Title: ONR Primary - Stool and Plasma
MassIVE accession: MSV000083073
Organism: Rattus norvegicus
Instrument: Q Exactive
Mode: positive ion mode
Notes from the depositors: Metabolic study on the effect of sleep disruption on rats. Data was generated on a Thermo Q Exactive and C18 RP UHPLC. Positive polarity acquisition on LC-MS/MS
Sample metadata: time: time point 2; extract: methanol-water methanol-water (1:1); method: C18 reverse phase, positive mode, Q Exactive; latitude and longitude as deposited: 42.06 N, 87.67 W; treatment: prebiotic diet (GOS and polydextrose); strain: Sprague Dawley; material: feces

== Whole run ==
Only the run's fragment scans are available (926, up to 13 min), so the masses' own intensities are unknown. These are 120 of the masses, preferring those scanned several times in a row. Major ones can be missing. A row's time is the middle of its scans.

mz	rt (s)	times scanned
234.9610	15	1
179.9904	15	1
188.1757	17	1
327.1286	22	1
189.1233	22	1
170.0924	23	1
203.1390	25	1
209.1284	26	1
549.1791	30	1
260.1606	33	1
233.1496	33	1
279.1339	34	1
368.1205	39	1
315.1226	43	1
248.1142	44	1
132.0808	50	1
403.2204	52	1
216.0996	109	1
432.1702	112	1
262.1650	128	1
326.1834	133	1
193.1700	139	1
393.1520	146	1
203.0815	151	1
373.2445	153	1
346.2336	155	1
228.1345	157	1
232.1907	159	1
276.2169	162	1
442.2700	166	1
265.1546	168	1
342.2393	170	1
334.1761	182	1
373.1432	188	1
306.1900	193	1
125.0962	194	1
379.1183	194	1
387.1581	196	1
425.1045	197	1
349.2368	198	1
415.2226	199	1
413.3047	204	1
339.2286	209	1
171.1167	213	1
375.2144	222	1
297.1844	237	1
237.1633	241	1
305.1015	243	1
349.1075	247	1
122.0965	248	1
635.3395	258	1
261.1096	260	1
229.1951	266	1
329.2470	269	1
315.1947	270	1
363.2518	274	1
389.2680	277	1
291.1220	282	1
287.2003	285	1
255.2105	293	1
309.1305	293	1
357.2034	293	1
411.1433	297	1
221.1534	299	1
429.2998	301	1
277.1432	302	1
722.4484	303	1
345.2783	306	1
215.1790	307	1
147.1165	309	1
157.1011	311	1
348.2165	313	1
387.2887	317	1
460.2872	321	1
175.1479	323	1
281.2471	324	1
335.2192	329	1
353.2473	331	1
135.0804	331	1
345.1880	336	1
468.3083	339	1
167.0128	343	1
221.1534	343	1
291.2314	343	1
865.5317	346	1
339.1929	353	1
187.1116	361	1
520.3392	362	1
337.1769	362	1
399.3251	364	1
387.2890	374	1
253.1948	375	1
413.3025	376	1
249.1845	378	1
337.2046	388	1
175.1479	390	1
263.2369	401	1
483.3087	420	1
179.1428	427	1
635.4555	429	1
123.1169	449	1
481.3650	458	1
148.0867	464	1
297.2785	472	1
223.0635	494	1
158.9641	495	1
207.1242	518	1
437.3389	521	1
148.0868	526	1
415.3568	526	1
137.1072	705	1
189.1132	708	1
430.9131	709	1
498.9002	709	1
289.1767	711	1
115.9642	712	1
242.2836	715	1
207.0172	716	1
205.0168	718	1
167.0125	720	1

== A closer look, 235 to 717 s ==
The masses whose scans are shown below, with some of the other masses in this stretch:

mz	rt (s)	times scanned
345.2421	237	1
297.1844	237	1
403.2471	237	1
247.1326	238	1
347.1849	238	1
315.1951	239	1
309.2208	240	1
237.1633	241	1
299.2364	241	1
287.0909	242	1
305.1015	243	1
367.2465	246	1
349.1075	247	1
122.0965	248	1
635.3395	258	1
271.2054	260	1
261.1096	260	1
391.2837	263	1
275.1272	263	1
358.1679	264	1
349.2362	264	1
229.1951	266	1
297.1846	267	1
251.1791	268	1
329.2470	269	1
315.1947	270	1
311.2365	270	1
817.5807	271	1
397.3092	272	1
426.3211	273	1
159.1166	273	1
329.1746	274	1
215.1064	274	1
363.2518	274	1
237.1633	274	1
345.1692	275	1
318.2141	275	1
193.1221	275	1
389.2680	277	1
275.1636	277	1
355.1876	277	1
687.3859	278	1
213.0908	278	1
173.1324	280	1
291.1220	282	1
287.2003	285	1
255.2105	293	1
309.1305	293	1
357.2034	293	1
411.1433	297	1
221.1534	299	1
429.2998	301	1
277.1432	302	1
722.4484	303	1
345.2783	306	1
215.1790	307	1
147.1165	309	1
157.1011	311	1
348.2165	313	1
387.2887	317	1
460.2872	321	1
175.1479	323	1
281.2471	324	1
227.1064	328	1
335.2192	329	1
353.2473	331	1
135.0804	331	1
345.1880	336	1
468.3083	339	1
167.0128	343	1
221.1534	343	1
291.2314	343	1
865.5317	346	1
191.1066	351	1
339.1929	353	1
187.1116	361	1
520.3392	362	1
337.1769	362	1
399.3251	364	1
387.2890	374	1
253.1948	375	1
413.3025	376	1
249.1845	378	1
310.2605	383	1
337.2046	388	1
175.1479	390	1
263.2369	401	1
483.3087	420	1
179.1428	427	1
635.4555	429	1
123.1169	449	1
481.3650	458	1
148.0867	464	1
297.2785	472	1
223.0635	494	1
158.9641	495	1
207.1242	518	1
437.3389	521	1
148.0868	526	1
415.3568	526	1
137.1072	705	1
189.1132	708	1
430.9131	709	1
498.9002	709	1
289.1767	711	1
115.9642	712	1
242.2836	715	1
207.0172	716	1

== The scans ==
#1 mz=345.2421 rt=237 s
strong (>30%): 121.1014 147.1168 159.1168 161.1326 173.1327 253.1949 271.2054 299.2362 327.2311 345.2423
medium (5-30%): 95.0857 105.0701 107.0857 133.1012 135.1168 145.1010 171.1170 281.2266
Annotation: Composition C22H33O3+; not identified further.
Structure candidates, most likely first:
Dinorhyocholic acid, CC(C(=O)O)C1CCC2C3C(O)C(O)C4CC(O)CCC4(C)C3CCC12C as [M+H-2H2O]+: 17%
CC1C(=O)OC2CC3C4CCC5CC6OC6CC5(C)C4CCC3(C)C21 as [M+H]+: 9%
CC1C(=O)OC2CC3C4CCC5CC(O)C(O)CC5(C)C4CCC3(C)C21 as [M+H-H2O]+: 7%
CC(C(=O)O)C1CCC2C3CC(=O)C45CC4CCC5(C)C3CCC12C as [M+H]+: 4%
CC1C(=O)OC2CC3C4CCC5CC(=O)CCC5(C)C4CCC3(C)C21 as [M+H]+: 4%
none of these: 59%
Fragment ions:
95.0857 = C7H11+
105.0701 = C8H9+
107.0857 = C8H11+
121.1014 = C9H13+
133.1012 = C10H13+
135.1168 = C10H15+
145.1010 = C11H13+
147.1168 = C11H15+ (loss of C11H18O3)
159.1168 = C12H15+ (loss of C10H18O3)
161.1326 = C12H17+ (loss of C10H16O3)
171.1170 = C13H15+ (loss of C9H18O3)
173.1327 = C13H17+ (loss of C9H16O3)
253.1949 = C19H25+ (loss of C3H8O3)
271.2054 = C19H27O+ (loss of C3H6O2)
281.2266 = C21H29+ (loss of CH2O2 + H2O)
299.2362 = C21H31O+ (loss of CH2O2)
327.2311 = C22H31O2+ (loss of H2O)
345.2423 = precursor

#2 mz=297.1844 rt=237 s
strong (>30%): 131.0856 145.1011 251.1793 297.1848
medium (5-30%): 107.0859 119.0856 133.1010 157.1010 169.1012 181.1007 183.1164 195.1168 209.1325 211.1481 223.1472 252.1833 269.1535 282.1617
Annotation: Composition C20H25O2+; not identified further. Likely class: Prenol lipids.
Fragment ions:
107.0859 = C8H11+ (loss of C12H14O2)
119.0856 = C9H11+ (loss of C11H14O2)
131.0856 = C10H11+ (loss of C10H14O2)
133.1010 = C10H13+ (loss of C10H12O2)
145.1011 = C11H13+ (loss of C9H12O2)
157.1010 = C12H13+ (loss of C8H12O2)
169.1012 = C13H13+ (loss of C7H12O2)
181.1007 = C14H13+ (loss of C6H12O2)
183.1164 = C14H15+ (loss of C6H10O2)
195.1168 = C15H15+ (loss of C5H10O2)
209.1325 = C16H17+ (loss of C4H8O2)
211.1481 = C16H19+ (loss of C4H6O2)
251.1793 = C19H23+ (loss of CH2O2)
269.1535 = C18H21O2+ (loss of C2H4)
282.1617 = C19H22O2+•
297.1848 = precursor

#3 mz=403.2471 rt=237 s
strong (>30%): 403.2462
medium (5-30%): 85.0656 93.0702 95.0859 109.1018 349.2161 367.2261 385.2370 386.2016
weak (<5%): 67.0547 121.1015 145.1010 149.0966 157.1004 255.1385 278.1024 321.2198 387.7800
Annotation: Composition C24H35O5+; not identified further. Likely class: Steroids and steroid derivatives.
Fragment ions:
67.0547 = C5H7+
85.0656 = C5H9O+
93.0702 = C7H9+
95.0859 = C7H11+
109.1018 = C8H13+
121.1015 = C9H13+
145.1010 = C11H13+
149.0966 = C10H13O+
157.1004 = C12H13+
255.1385 = C17H19O2+ (loss of C7H16O3)
349.2161 = C24H29O2+ (loss of 3 H2O)
367.2261 = C24H31O3+ (loss of 2 H2O)
385.2370 = C24H33O4+ (loss of H2O)
403.2462 = precursor

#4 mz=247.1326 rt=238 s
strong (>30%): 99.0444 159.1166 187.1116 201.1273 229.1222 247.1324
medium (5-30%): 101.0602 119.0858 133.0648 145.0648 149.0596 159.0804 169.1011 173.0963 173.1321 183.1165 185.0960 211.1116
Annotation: Composition C15H19O3+; not identified further.
Fragment ions:
99.0444 = C5H7O2+ (loss of C10H12O)
101.0602 = C5H9O2+ (loss of C10H10O)
119.0858 = C9H11+ (loss of C6H8O3)
133.0648 = C9H9O+ (loss of C6H10O2)
145.0648 = C10H9O+ (loss of C5H10O2)
149.0596 = C9H9O2+ (loss of C6H10O)
159.0804 = C11H11O+ (loss of C4H8O2)
159.1166 = C12H15+ (loss of C3H4O3)
169.1011 = C13H13+ (loss of C2H6O3)
173.0963 = C12H13O+ (loss of C3H6O2)
173.1321 = C13H17+ (loss of C2H2O3)
183.1165 = C14H15+ (loss of CH2O2 + H2O)
185.0960 = C13H13O+ (loss of C2H6O2)
187.1116 = C13H15O+ (loss of C2H4O2)
201.1273 = C14H17O+ (loss of CH2O2)
211.1116 = C15H15O+ (loss of 2 H2O)
229.1222 = C15H17O2+ (loss of H2O)
247.1324 = precursor

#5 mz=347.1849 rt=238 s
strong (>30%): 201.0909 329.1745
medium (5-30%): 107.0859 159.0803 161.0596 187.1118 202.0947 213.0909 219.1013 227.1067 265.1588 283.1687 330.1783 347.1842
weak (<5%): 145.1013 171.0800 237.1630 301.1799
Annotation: Composition C20H27O5+; not identified further. Likely class: Prenol lipids.
Fragment ions:
107.0859 = C8H11+
159.0803 = C11H11O+ (loss of C9H16O4)
161.0596 = C10H9O2+ (loss of C10H18O3)
187.1118 = C13H15O+ (loss of C7H12O4)
201.0909 = C13H13O2+ (loss of C7H14O3)
213.0909 = C14H13O2+ (loss of C6H14O3)
219.1013 = C13H15O3+ (loss of C7H12O2)
227.1067 = C15H15O2+ (loss of C5H12O3)
265.1588 = C19H21O+
283.1687 = C19H23O2+ (loss of CH2O2 + H2O)
329.1745 = C20H25O4+ (loss of H2O)
347.1842 = precursor

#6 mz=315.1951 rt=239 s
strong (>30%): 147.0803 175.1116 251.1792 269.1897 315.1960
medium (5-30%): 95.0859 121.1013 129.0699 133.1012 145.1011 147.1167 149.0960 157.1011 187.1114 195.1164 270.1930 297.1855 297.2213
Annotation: Composition C20H27O3+; not identified further.
Fragment ions:
95.0859 = C7H11+
121.1013 = C9H13+ (loss of C11H14O3)
129.0699 = C10H9+ (loss of C10H18O3)
133.1012 = C10H13+ (loss of C10H14O3)
145.1011 = C11H13+ (loss of C9H14O3)
147.0803 = C10H11O+ (loss of C10H16O2)
147.1167 = C11H15+ (loss of C9H12O3)
149.0960 = C10H13O+ (loss of C10H14O2)
157.1011 = C12H13+ (loss of C8H14O3)
175.1116 = C12H15O+ (loss of C8H12O2)
187.1114 = C13H15O+ (loss of C7H12O2)
195.1164 = C15H15+ (loss of C5H12O3)
251.1792 = C19H23+ (loss of CH2O2 + H2O)
269.1897 = C19H25O+ (loss of CH2O2)
297.1855 = C20H25O2+ (loss of H2O)
315.1960 = precursor

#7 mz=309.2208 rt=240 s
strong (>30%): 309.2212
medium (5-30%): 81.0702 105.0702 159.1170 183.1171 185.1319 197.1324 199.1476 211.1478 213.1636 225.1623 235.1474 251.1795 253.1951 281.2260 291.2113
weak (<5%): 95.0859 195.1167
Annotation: Composition C22H29O+; not identified further.
Fragment ions:
81.0702 = C6H9+
95.0859 = C7H11+
105.0702 = C8H9+
159.1170 = C12H15+ (loss of C10H14O)
183.1171 = C14H15+ (loss of C8H14O)
185.1319 = C14H17+ (loss of C8H12O)
195.1167 = C15H15+ (loss of C7H14O)
197.1324 = C15H17+ (loss of C7H12O)
199.1476 = C15H19+ (loss of C7H10O)
211.1478 = C16H19+ (loss of C6H10O)
213.1636 = C16H21+ (loss of C6H8O)
235.1474 = C18H19+ (loss of C4H10O)
251.1795 = C19H23+ (loss of C3H6O)
253.1951 = C19H25+ (loss of C3H4O)
281.2260 = C21H29+ (loss of CO)
291.2113 = C22H27+ (loss of H2O)
309.2212 = precursor

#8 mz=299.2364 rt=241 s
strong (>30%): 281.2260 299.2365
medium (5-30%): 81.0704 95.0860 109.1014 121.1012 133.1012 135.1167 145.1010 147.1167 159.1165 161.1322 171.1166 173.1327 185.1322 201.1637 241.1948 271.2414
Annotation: Composition C21H31O+; not identified further. Likely class: Steroids and steroid derivatives.
Fragment ions:
81.0704 = C6H9+
95.0860 = C7H11+
109.1014 = C8H13+ (loss of C13H18O)
121.1012 = C9H13+ (loss of C12H18O)
133.1012 = C10H13+ (loss of C11H18O)
135.1167 = C10H15+ (loss of C11H16O)
145.1010 = C11H13+ (loss of C10H18O)
147.1167 = C11H15+ (loss of C10H16O)
159.1165 = C12H15+ (loss of C9H16O)
161.1322 = C12H17+ (loss of C9H14O)
171.1166 = C13H15+ (loss of C8H16O)
173.1327 = C13H17+ (loss of C8H14O)
185.1322 = C14H17+ (loss of C7H14O)
201.1637 = C15H21+ (loss of C6H10O)
241.1948 = C18H25+ (loss of C3H6O)
271.2414 = C20H31+ (loss of CO)
281.2260 = C21H29+ (loss of H2O)
299.2365 = precursor

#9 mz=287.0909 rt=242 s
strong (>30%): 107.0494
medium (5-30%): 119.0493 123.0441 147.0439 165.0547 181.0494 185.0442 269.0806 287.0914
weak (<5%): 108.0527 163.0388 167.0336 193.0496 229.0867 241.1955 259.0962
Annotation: C16H15O5+; most likely C16H14O5 as [M+H]+. No structure assigned.
Fragment ions:
107.0494 = C7H7O+ (loss of C9H8O4)
119.0493 = C8H7O+ (loss of C8H8O4)
123.0441 = C7H7O2+ (loss of C9H8O3)
147.0439 = C9H7O2+ (loss of C7H8O3)
165.0547 = C9H9O3+ (loss of C7H6O2)
167.0336 = C8H7O4+ (loss of C8H8O)
181.0494 = C9H9O4+ (loss of C7H6O)
185.0442 = C8H9O5+ (loss of C8H6)
269.0806 = C16H13O4+ (loss of H2O)
287.0914 = precursor

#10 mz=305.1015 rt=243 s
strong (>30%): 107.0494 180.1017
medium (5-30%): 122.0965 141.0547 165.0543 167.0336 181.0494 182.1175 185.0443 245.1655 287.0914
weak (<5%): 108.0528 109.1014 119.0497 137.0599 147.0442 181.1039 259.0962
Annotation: C16H17O6+; most likely C16H16O6 as [M+H]+. No structure assigned.
Structure candidates for C16H16O6 [M+H]+, most likely first:
COc1cc(O)c(C(=O)C(O)Cc2ccc(O)cc2)c(O)c1: 23%
COc1cc(O)cc(O)c1C(=O)C(O)Cc1ccc(O)cc1: 9%
none of these: 68%
Fragment ions:
107.0494 = C7H7O+ (loss of C9H10O5)
109.1014 = C8H13+ (loss of C8H4O6)
119.0497 = C8H7O+ (loss of C8H10O5)
141.0547 = C7H9O3+ (loss of C9H8O3)
147.0442 = C9H7O2+ (loss of C7H10O4)
165.0543 = C9H9O3+ (loss of C7H8O3)
167.0336 = C8H7O4+ (loss of C8H10O2)
181.0494 = C9H9O4+ (loss of C7H8O2)
185.0443 = C8H9O5+ (loss of C8H8O)
259.0962 = C15H15O4+ (loss of CH2O2)
287.0914 = C16H15O5+ (loss of H2O)

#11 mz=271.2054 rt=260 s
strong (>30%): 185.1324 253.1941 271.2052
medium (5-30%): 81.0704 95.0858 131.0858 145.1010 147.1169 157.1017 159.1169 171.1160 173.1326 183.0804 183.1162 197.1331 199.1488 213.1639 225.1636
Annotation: Composition C19H27O+; not identified further.
Fragment ions:
81.0704 = C6H9+ (loss of C13H18O)
95.0858 = C7H11+ (loss of C12H16O)
131.0858 = C10H11+ (loss of C9H16O)
145.1010 = C11H13+ (loss of C8H14O)
147.1169 = C11H15+ (loss of C8H12O)
157.1017 = C12H13+ (loss of C7H14O)
159.1169 = C12H15+ (loss of C7H12O)
171.1160 = C13H15+ (loss of C6H12O)
173.1326 = C13H17+ (loss of C6H10O)
183.1162 = C14H15+ (loss of C5H12O)
185.1324 = C14H17+ (loss of C5H10O)
197.1331 = C15H17+ (loss of C4H10O)
199.1488 = C15H19+ (loss of C4H8O)
213.1639 = C16H21+ (loss of C3H6O)
225.1636 = C17H21+ (loss of C2H6O)
271.2052 = precursor

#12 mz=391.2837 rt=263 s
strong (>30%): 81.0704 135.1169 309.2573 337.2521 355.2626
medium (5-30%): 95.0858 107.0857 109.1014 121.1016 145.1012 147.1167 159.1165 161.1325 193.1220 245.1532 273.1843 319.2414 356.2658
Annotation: Composition C24H39O4+; not identified further. Likely class: Steroids and steroid derivatives.
Fragment ions:
81.0704 = C6H9+
95.0858 = C7H11+
107.0857 = C8H11+
109.1014 = C8H13+
121.1016 = C9H13+
135.1169 = C10H15+
145.1012 = C11H13+
147.1167 = C11H15+
159.1165 = C12H15+
161.1325 = C12H17+
193.1220 = C12H17O2+ (loss of C12H22O2)
245.1532 = C16H21O2+ (loss of C8H18O2)
273.1843 = C18H25O2+ (loss of C6H14O2)
309.2573 = C23H33+
319.2414 = C24H31+
337.2521 = C24H33O+ (loss of 3 H2O)
355.2626 = C24H35O2+ (loss of 2 H2O)

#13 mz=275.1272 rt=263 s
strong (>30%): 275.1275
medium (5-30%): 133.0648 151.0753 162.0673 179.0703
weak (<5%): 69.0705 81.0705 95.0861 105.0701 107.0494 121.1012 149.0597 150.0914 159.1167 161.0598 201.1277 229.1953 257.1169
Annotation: Composition C16H19O4+; not identified further.
Fragment ions:
69.0705 = C5H9+
81.0705 = C6H9+ (loss of C10H10O4)
95.0861 = C7H11+ (loss of C9H8O4)
105.0701 = C8H9+ (loss of C8H10O4)
107.0494 = C7H7O+ (loss of C9H12O3)
121.1012 = C9H13+ (loss of C7H6O4)
133.0648 = C9H9O+ (loss of C7H10O3)
149.0597 = C9H9O2+ (loss of C7H10O2)
151.0753 = C9H11O2+ (loss of C7H8O2)
159.1167 = C12H15+ (loss of C4H4O4)
161.0598 = C10H9O2+ (loss of C6H10O2)
162.0673 = C10H10O2+•
179.0703 = C10H11O3+ (loss of C6H8O)
201.1277 = C14H17O+ (loss of C2H2O3)
257.1169 = C16H17O3+ (loss of H2O)
275.1275 = precursor

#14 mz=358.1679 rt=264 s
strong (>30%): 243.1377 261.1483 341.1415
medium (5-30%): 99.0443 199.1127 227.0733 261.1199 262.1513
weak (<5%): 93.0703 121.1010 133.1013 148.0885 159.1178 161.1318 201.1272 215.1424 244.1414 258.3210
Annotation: C17H28NO5S+; most likely C17H24O5S as [M+NH4]+. No structure assigned.
Fragment ions:
99.0443 = C5H7O2+
199.1127 = C14H15O+
215.1424 = C15H19O+
227.0733 = C11H15O3S+ (loss of C6H13NO2)
243.1377 = C16H19O2+
261.1483 = C16H21O3+
341.1415 = C17H25O5S+ (loss of NH3)

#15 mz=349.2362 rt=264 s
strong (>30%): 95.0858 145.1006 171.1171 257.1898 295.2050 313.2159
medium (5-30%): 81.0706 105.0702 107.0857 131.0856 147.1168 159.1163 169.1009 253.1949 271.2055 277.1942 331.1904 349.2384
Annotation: Composition C21H33O4+; not identified further. Likely class: Steroids and steroid derivatives.
Fragment ions:
81.0706 = C6H9+
95.0858 = C7H11+
105.0702 = C8H9+
107.0857 = C8H11+
131.0856 = C10H11+
145.1006 = C11H13+
147.1168 = C11H15+
159.1163 = C12H15+ (loss of C9H18O4)
169.1009 = C13H13+
171.1171 = C13H15+ (loss of C8H18O4)
253.1949 = C19H25+
257.1898 = C18H25O+ (loss of C3H8O3)
271.2055 = C19H27O+ (loss of C2H6O3)
277.1942 = C21H25+
295.2050 = C21H27O+ (loss of 3 H2O)
313.2159 = C21H29O2+ (loss of 2 H2O)
349.2384 = precursor

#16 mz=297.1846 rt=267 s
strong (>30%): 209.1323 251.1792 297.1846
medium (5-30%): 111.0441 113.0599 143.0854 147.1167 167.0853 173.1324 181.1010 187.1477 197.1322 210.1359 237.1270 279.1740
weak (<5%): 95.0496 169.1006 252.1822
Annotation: Composition C20H25O2+; not identified further.
Fragment ions:
111.0441 = C6H7O2+ (loss of C14H18)
113.0599 = C6H9O2+ (loss of C14H16)
143.0854 = C11H11+ (loss of C9H14O2)
147.1167 = C11H15+ (loss of C9H10O2)
167.0853 = C13H11+ (loss of C7H14O2)
169.1006 = C13H13+ (loss of C7H12O2)
173.1324 = C13H17+ (loss of C7H8O2)
181.1010 = C14H13+ (loss of C6H12O2)
187.1477 = C14H19+ (loss of C6H6O2)
197.1322 = C15H17+ (loss of C5H8O2)
209.1323 = C16H17+ (loss of C4H8O2)
237.1270 = C17H17O+ (loss of C3H8O)
251.1792 = C19H23+ (loss of CH2O2)
279.1740 = C20H23O+ (loss of H2O)
297.1846 = precursor

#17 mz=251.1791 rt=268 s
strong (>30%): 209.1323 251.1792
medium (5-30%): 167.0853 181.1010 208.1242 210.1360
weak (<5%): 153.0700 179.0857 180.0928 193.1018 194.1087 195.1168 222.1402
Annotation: Composition C19H23+; not identified further.
Fragment ions:
167.0853 = C13H11+ (loss of C6H12)
181.1010 = C14H13+ (loss of C5H10)
193.1018 = C15H13+ (loss of C4H10)
208.1242 = C16H16+•
209.1323 = C16H17+ (loss of C3H6)
251.1792 = precursor

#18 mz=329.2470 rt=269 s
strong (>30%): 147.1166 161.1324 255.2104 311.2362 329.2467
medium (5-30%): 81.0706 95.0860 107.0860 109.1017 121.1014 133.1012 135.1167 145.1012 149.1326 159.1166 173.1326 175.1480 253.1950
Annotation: Composition C22H33O2+; not identified further. Likely class: Steroids and steroid derivatives.
Fragment ions:
81.0706 = C6H9+
95.0860 = C7H11+
107.0860 = C8H11+
109.1017 = C8H13+
121.1014 = C9H13+
133.1012 = C10H13+ (loss of C12H20O2)
135.1167 = C10H15+ (loss of C12H18O2)
145.1012 = C11H13+ (loss of C11H20O2)
147.1166 = C11H15+ (loss of C11H18O2)
149.1326 = C11H17+ (loss of C11H16O2)
159.1166 = C12H15+ (loss of C10H18O2)
161.1324 = C12H17+ (loss of C10H16O2)
173.1326 = C13H17+ (loss of C9H16O2)
175.1480 = C13H19+ (loss of C9H14O2)
253.1950 = C19H25+ (loss of C3H8O2)
255.2104 = C19H27+ (loss of C3H6O2)
311.2362 = C22H31O+ (loss of H2O)
329.2467 = precursor

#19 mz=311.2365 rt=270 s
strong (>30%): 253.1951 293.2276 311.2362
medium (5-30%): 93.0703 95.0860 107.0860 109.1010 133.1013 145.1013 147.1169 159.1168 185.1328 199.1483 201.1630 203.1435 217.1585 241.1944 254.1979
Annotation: Composition C22H31O+; not identified further.
Fragment ions:
93.0703 = C7H9+
95.0860 = C7H11+
107.0860 = C8H11+
109.1010 = C8H13+
133.1013 = C10H13+ (loss of C12H18O)
145.1013 = C11H13+ (loss of C11H18O)
147.1169 = C11H15+ (loss of C11H16O)
159.1168 = C12H15+ (loss of C10H16O)
185.1328 = C14H17+ (loss of C8H14O)
199.1483 = C15H19+ (loss of C7H12O)
201.1630 = C15H21+ (loss of C7H10O)
203.1435 = C14H19O+ (loss of C8H12)
217.1585 = C15H21O+ (loss of C7H10)
241.1944 = C18H25+ (loss of C4H6O)
253.1951 = C19H25+ (loss of C3H6O)
293.2276 = C22H29+ (loss of H2O)
311.2362 = precursor

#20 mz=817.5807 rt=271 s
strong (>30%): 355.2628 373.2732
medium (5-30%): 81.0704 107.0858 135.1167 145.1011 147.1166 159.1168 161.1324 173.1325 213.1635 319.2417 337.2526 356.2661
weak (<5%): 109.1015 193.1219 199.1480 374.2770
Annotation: Composition C48H81O10+; not identified further. Likely class: Steroids and steroid derivatives.
Fragment ions:
81.0704 = C6H9+
107.0858 = C8H11+
109.1015 = C8H13+
135.1167 = C10H15+
145.1011 = C11H13+
147.1166 = C11H15+
159.1168 = C12H15+
161.1324 = C12H17+
173.1325 = C13H17+
193.1219 = C12H17O2+
199.1480 = C15H19+
213.1635 = C16H21+
319.2417 = C24H31+
337.2526 = C24H33O+
355.2628 = C24H35O2+
373.2732 = C24H37O3+

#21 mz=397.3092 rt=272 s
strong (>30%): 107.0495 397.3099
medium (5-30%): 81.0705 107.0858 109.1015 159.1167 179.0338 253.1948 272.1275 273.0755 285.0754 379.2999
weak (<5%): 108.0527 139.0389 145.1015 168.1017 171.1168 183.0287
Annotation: Best ion formula, uncertain: C27H41O2+.
Fragment ions:
81.0705 = C6H9+
107.0495 = C7H7O+
107.0858 = C8H11+
109.1015 = C8H13+
145.1015 = C11H13+
159.1167 = C12H15+
253.1948 = C19H25+ (loss of C8H16O2)
379.2999 = C27H39O+ (loss of H2O)
397.3099 = precursor

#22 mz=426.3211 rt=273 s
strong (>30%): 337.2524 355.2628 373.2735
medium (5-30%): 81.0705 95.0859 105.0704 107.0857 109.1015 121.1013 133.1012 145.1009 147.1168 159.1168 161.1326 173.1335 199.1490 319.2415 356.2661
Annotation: Formula C24H40O5, ion [M+NH4]+. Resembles cholic acid (CC(CCC(=O)O)C1CCC2C3C(O)CC4CC(O)CCC4(C)C3CC(O)C12C) but not peak for peak; possibly an isomer. Class: Lipids and lipid-like molecules > Steroids and steroid derivatives.
Fragment ions:
81.0705 = C6H9+
95.0859 = C7H11+
105.0704 = C8H9+
107.0857 = C8H11+
109.1015 = C8H13+
121.1013 = C9H13+
133.1012 = C10H13+
145.1009 = C11H13+
147.1168 = C11H15+
159.1168 = C12H15+
161.1326 = C12H17+
173.1335 = C13H17+
199.1490 = C15H19+
337.2524 = C24H33O+
355.2628 = C24H35O2+
373.2735 = C24H37O3+ (loss of 2 H2O + NH3)

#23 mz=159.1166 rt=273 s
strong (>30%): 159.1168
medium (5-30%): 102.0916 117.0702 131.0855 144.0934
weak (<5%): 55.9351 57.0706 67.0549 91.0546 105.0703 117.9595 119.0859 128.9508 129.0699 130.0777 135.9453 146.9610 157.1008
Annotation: Composition C12H15+; not identified further.
Structure candidates for C12H16O [M+H-H2O]+, most likely first:
4,6-dimethyl-1,2,3,4-tetrahydronaphthalen-1-ol, Cc1ccc2c(c1)C(C)CCC2O: 9%
1,6-dimethyl-3,4-dihydro-2H-naphthalen-1-ol, Cc1ccc2c(c1)CCCC2(C)O: 9%
4,5-dimethyl-1,2,3,4-tetrahydronaphthalen-1-ol, Cc1cccc2c1C(C)CCC2O: 5%
2,2,5-trimethyl-1,3-dihydroinden-1-ol, Cc1ccc2c(c1)CC(C)(C)C2O: 3%
none of these: 74%
Fragment ions:
57.0706 = C4H9+ (loss of C8H6)
67.0549 = C5H7+ (loss of C7H8)
91.0546 = C7H7+ (loss of C5H8)
105.0703 = C8H9+ (loss of C4H6)
117.0702 = C9H9+ (loss of C3H6)
119.0859 = C9H11+ (loss of C3H4)
129.0699 = C10H9+ (loss of C2H6)
130.0777 = C10H10+•
131.0855 = C10H11+ (loss of C2H4)
144.0934 = C11H12+•
159.1168 = precursor

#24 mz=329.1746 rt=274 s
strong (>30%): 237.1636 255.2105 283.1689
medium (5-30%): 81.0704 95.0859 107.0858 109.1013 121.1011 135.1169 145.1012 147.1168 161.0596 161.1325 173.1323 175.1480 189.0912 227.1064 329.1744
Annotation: Composition C20H25O4+; not identified further.
Fragment ions:
81.0704 = C6H9+
95.0859 = C7H11+
107.0858 = C8H11+
109.1013 = C8H13+
121.1011 = C9H13+
135.1169 = C10H15+ (loss of C10H10O4)
145.1012 = C11H13+ (loss of C9H12O4)
147.1168 = C11H15+ (loss of C9H10O4)
161.0596 = C10H9O2+ (loss of C10H16O2)
161.1325 = C12H17+ (loss of C8H8O4)
173.1323 = C13H17+ (loss of C7H8O4)
175.1480 = C13H19+ (loss of C7H6O4)
189.0912 = C12H13O2+ (loss of C8H12O2)
227.1064 = C15H15O2+ (loss of C5H10O2)
237.1636 = C18H21+ (loss of C2H4O4)
283.1689 = C19H23O2+ (loss of CH2O2)
329.1744 = precursor

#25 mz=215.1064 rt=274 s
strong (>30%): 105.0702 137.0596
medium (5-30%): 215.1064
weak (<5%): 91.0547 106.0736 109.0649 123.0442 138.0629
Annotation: Composition C14H15O2+; not identified further. Likely class: Stilbenes.
Fragment ions:
105.0702 = C8H9+ (loss of C6H6O2)
137.0596 = C8H9O2+ (loss of C6H6)
215.1064 = precursor

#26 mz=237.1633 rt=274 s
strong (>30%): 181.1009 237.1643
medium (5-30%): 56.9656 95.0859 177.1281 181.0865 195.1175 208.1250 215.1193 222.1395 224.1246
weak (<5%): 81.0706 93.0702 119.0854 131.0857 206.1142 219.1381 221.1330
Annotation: Composition C18H21+; not identified further.
Fragment ions:
81.0706 = C6H9+ (loss of C12H12)
93.0702 = C7H9+ (loss of C11H12)
95.0859 = C7H11+ (loss of C11H10)
119.0854 = C9H11+ (loss of C9H10)
131.0857 = C10H11+ (loss of C8H10)
181.1009 = C14H13+ (loss of C4H8)
195.1175 = C15H15+ (loss of C3H6)
208.1250 = C16H16+•
221.1330 = C17H17+ (loss of CH4)
237.1643 = precursor

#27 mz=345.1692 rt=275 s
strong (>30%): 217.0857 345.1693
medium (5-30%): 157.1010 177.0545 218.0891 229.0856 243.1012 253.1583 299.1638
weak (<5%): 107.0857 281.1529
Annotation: Composition C20H25O5+; not identified further. Likely class: Prenol lipids.
Fragment ions:
157.1010 = C12H13+ (loss of C8H12O5)
177.0545 = C10H9O3+ (loss of C10H16O2)
217.0857 = C13H13O3+ (loss of C7H12O2)
229.0856 = C14H13O3+ (loss of C6H12O2)
243.1012 = C15H15O3+ (loss of C5H10O2)
253.1583 = C18H21O+ (loss of C2H4O4)
299.1638 = C19H23O3+ (loss of CH2O2)
345.1693 = precursor

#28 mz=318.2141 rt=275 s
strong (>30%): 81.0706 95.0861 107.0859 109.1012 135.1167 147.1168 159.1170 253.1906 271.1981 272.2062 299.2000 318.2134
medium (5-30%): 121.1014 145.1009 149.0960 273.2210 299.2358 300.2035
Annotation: Composition C20H29O3+; not identified further. What was isolated is the M+1 isotope of that ion.

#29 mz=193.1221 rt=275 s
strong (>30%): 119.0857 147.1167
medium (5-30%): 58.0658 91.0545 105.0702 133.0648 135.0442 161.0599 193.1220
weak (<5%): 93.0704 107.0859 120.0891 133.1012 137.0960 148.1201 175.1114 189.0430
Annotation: C12H17O2+; most likely C12H16O2 as [M+H]+. No structure assigned.
Fragment ions:
91.0545 = C7H7+ (loss of C5H10O2)
93.0704 = C7H9+ (loss of C5H8O2)
105.0702 = C8H9+ (loss of C4H8O2)
119.0857 = C9H11+ (loss of C3H6O2)
133.0648 = C9H9O+ (loss of C3H8O)
135.0442 = C8H7O2+ (loss of C4H10)
147.1167 = C11H15+ (loss of CH2O2)
175.1114 = C12H15O+ (loss of H2O)
193.1220 = precursor

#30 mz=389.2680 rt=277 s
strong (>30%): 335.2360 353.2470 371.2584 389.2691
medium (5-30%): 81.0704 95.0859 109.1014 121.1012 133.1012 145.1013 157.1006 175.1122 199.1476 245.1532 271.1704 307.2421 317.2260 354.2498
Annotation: Composition C24H37O4+; not identified further. Likely class: Steroids and steroid derivatives.
Fragment ions:
81.0704 = C6H9+
95.0859 = C7H11+
109.1014 = C8H13+
121.1012 = C9H13+
133.1012 = C10H13+
145.1013 = C11H13+
157.1006 = C12H13+
175.1122 = C12H15O+
199.1476 = C15H19+ (loss of C9H18O4)
245.1532 = C16H21O2+ (loss of C8H16O2)
271.1704 = C18H23O2+ (loss of C6H14O2)
307.2421 = C23H31+
317.2260 = C24H29+
335.2360 = C24H31O+ (loss of 3 H2O)
353.2470 = C24H33O2+ (loss of 2 H2O)
371.2584 = C24H35O3+ (loss of H2O)
389.2691 = precursor

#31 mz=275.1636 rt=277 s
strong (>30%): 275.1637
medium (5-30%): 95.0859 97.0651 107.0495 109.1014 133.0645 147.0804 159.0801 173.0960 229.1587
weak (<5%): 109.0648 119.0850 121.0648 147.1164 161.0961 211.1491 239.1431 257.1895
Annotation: C17H23O3+; most likely C17H22O3 as [M+H]+. No structure assigned. Likely class: Prenol lipids.
Structure candidates for C17H22O3 [M+H]+, most likely first:
Podocarpic acid, CC1(C(=O)O)CCCC2(C)c3cc(O)ccc3CCC12: 62%
13-Hydroxy-8,11,13-podocarpatrien-18-oic acid, CC1(C(=O)O)CCCC2(C)c3ccc(O)cc3CCC12: 9%
CC12CCC(=O)C=C1CCC1C2=CCCC1(C)C(=O)O: 7%
none of these: 22%
Fragment ions:
95.0859 = C7H11+ (loss of C10H12O3)
97.0651 = C6H9O+ (loss of C11H14O2)
107.0495 = C7H7O+ (loss of C10H16O2)
109.0648 = C7H9O+ (loss of C10H14O2)
109.1014 = C8H13+ (loss of C9H10O3)
119.0850 = C9H11+ (loss of C8H12O3)
121.0648 = C8H9O+ (loss of C9H14O2)
133.0645 = C9H9O+ (loss of C8H14O2)
147.0804 = C10H11O+ (loss of C7H12O2)
147.1164 = C11H15+ (loss of C6H8O3)
159.0801 = C11H11O+ (loss of C6H12O2)
161.0961 = C11H13O+ (loss of C6H10O2)
173.0960 = C12H13O+ (loss of C5H10O2)
211.1491 = C16H19+ (loss of CH2O2 + H2O)
229.1587 = C16H21O+ (loss of CH2O2)
239.1431 = C17H19O+ (loss of 2 H2O)
275.1637 = precursor

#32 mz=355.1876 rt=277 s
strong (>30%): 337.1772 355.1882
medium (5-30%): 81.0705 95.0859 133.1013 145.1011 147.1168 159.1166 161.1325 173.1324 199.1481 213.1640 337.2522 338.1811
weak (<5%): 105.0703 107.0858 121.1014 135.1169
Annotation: C20H28NaO4+; most likely C20H28O4 as [M+Na]+. No structure assigned.
Fragment ions:
81.0705 = C6H9+
95.0859 = C7H11+
105.0703 = C8H9+
107.0858 = C8H11+
121.1014 = C9H13+
133.1013 = C10H13+
135.1169 = C10H15+
145.1011 = C11H13+
147.1168 = C11H15+
159.1166 = C12H15+ (loss of C8H13NaO4)
161.1325 = C12H17+ (loss of C8H11NaO4)
173.1324 = C13H17+ (loss of C7H11NaO4)
199.1481 = C15H19+ (loss of C5H9NaO4)
213.1640 = C16H21+ (loss of C4H7NaO4)
337.1772 = C20H26NaO3+ (loss of H2O)
355.1882 = precursor

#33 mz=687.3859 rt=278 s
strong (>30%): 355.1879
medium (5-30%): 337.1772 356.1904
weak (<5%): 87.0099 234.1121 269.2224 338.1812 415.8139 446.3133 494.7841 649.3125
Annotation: Elutes with scan 32, and together they fit one molecule, C20H28O4, as [M+Na]+ there and [2M+Na]+ here. That would make the ion C40H56NaO8+.
Fragment ions:
337.1772 = C20H26NaO3+
355.1879 = C20H28NaO4+

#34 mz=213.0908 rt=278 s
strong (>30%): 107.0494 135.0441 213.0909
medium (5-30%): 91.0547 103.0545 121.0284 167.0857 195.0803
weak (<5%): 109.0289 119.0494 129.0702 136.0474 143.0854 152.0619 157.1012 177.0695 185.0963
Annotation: Composition C14H13O2+; not identified further. Likely class: Stilbenes.
Fragment ions:
91.0547 = C7H7+ (loss of C7H6O2)
103.0545 = C8H7+ (loss of C6H6O2)
107.0494 = C7H7O+ (loss of C7H6O)
121.0284 = C7H5O2+ (loss of C7H8)
135.0441 = C8H7O2+ (loss of C6H6)
157.1012 = C12H13+ (loss of C2O2)
167.0857 = C13H11+ (loss of CH2O2)
195.0803 = C14H11O+ (loss of H2O)
213.0909 = precursor

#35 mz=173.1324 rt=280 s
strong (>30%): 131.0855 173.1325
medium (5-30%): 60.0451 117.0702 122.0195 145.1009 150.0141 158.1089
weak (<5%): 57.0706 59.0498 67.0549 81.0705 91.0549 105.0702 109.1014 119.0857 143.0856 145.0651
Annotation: Composition C13H17+; not identified further.
Structure candidates, most likely first:
4,6,7-trimethyl-1,2,3,4-tetrahydronaphthalen-1-ol, Cc1cc2c(cc1C)C(O)CCC2C as [M+H-H2O]+: 10%
2,2,4,7-tetramethyl-1,3-dihydroinden-1-ol, Cc1ccc(C)c2c1CC(C)(C)C2O as [M+H-H2O]+: 4%
1,1,6-Trimethyl-1,2-dihydronaphthalene, Cc1ccc2c(c1)C=CCC2(C)C as [M+H]+: 3%
none of these: 83%
Fragment ions:
57.0706 = C4H9+ (loss of C9H8)
67.0549 = C5H7+ (loss of C8H10)
81.0705 = C6H9+ (loss of C7H8)
91.0549 = C7H7+ (loss of C6H10)
105.0702 = C8H9+ (loss of C5H8)
109.1014 = C8H13+ (loss of C5H4)
117.0702 = C9H9+ (loss of C4H8)
119.0857 = C9H11+ (loss of C4H6)
131.0855 = C10H11+ (loss of C3H6)
143.0856 = C11H11+ (loss of C2H6)
145.1009 = C11H13+ (loss of C2H4)
158.1089 = C12H14+•
173.1325 = precursor

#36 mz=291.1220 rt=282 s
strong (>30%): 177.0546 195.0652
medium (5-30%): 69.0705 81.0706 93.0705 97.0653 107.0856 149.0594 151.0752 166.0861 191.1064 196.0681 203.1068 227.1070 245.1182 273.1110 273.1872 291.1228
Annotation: C16H19O5+; most likely C16H18O5 as [M+H]+. No structure assigned.
Fragment ions:
69.0705 = C5H9+
81.0706 = C6H9+
93.0705 = C7H9+ (loss of C9H10O5)
97.0653 = C6H9O+ (loss of C10H10O4)
107.0856 = C8H11+ (loss of C8H8O5)
149.0594 = C9H9O2+ (loss of C7H10O3)
151.0752 = C9H11O2+ (loss of C7H8O3)
177.0546 = C10H9O3+ (loss of C6H10O2)
191.1064 = C12H15O2+ (loss of C4H4O3)
195.0652 = C10H11O4+ (loss of C6H8O)
203.1068 = C13H15O2+ (loss of C3H4O3)
227.1070 = C15H15O2+ (loss of CH2O2 + H2O)
245.1182 = C15H17O3+ (loss of CH2O2)
291.1228 = precursor

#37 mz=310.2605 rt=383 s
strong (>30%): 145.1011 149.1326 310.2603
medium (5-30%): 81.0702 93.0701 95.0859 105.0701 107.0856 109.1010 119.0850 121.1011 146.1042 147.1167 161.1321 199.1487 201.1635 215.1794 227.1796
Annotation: By mass alone: 109.1010 C8H13+, 107.0856 C8H11+, 105.0701 C8H9+, 95.0859 C7H11+, 93.0701 C7H9+, 81.0702 C6H9+. Formula: undetermined. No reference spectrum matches.

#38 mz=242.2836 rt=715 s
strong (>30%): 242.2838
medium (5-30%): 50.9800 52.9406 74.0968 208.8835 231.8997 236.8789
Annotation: Best ion formula, uncertain: C16H36N+.

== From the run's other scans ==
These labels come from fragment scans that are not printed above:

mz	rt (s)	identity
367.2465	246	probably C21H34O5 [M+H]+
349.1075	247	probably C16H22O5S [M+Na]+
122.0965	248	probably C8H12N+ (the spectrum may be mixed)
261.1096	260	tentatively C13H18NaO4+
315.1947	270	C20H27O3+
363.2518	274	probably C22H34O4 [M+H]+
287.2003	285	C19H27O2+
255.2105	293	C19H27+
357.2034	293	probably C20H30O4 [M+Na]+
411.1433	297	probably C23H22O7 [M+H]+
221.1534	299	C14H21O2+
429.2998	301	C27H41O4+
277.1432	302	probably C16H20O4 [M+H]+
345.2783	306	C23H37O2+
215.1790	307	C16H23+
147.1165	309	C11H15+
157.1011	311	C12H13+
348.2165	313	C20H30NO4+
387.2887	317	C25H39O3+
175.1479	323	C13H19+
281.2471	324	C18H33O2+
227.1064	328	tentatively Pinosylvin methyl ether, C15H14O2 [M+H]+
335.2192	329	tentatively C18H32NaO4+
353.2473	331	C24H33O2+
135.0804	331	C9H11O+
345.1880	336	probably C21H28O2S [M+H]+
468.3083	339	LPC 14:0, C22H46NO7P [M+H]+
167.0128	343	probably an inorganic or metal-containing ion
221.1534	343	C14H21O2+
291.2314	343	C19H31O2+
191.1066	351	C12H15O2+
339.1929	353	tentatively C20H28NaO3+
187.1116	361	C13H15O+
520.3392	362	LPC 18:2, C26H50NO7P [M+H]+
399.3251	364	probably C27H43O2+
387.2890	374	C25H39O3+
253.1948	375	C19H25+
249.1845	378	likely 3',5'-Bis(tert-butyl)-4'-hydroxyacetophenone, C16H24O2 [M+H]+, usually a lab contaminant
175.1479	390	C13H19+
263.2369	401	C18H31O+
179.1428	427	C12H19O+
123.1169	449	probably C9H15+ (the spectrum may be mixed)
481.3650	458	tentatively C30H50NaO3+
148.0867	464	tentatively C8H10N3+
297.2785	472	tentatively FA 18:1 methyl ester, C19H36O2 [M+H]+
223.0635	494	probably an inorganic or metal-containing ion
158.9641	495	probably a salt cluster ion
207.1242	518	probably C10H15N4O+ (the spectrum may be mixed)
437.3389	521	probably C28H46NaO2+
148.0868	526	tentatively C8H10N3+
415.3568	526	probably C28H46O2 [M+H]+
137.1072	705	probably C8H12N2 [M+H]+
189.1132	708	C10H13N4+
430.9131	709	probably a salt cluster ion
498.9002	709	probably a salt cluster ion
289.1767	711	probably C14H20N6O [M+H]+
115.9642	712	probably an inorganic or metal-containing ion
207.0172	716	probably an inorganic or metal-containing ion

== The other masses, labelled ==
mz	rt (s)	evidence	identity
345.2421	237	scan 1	C22H33O3+
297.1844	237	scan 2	C20H25O2+
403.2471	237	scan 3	C24H35O5+
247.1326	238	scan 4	C15H19O3+
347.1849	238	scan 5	C20H27O5+
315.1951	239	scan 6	C20H27O3+
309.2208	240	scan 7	C22H29O+
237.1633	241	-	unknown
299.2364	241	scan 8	C21H31O+
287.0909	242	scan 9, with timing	probably [M+H-H2O]+ of the molecule that gives 305.1015 (C16H16O6)
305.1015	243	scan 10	probably C16H16O6 [M+H]+
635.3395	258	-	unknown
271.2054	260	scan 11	C19H27O+
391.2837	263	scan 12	C24H39O4+
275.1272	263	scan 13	C16H19O4+
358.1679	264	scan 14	probably C17H24O5S [M+NH4]+
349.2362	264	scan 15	C21H33O4+
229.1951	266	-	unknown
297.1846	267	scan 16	C20H25O2+
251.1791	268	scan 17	C19H23+
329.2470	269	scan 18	C22H33O2+
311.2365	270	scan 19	C22H31O+
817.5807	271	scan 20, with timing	probably [2M+H]+ of the molecule that gives 426.3211 (tentatively cholic acid or an isomer)
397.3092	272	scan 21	tentatively C27H41O2+
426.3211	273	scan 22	tentatively cholic acid or an isomer, C24H40O5 [M+NH4]+
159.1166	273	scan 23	C12H15+
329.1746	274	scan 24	C20H25O4+
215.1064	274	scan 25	C14H15O2+
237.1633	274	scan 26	C18H21+
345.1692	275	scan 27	C20H25O5+
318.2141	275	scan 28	perhaps an isotope peak of C20H29O3+
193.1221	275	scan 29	probably C12H16O2 [M+H]+
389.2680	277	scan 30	C24H37O4+
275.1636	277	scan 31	probably C17H22O3 [M+H]+
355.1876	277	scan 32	probably C20H28O4 [M+Na]+
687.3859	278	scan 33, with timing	probably [2M+Na]+ of the molecule that gives 355.1876 (C20H28O4)
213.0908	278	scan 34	C14H13O2+
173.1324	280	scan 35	C13H17+
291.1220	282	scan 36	probably C16H18O5 [M+H]+
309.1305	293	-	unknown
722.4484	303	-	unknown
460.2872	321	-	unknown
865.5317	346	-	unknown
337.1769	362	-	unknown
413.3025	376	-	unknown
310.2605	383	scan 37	unknown
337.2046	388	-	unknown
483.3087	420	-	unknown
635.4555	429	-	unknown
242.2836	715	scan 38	tentatively C16H36N+

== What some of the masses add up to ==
- At 243 s, 2 masses probably come from one molecule, C16H16O6: 305.1015 [M+H]+ and 287.0909 [M+H-H2O]+.
- At 273 s, 2 masses probably come from one molecule, tentatively cholic acid or an isomer (C24H40O5): 426.3211 [M+NH4]+ and 817.5807 [2M+H]+.
- At 277 s, 2 masses probably come from one molecule, C20H28O4: 355.1876 [M+Na]+ and 687.3859 [2M+Na]+.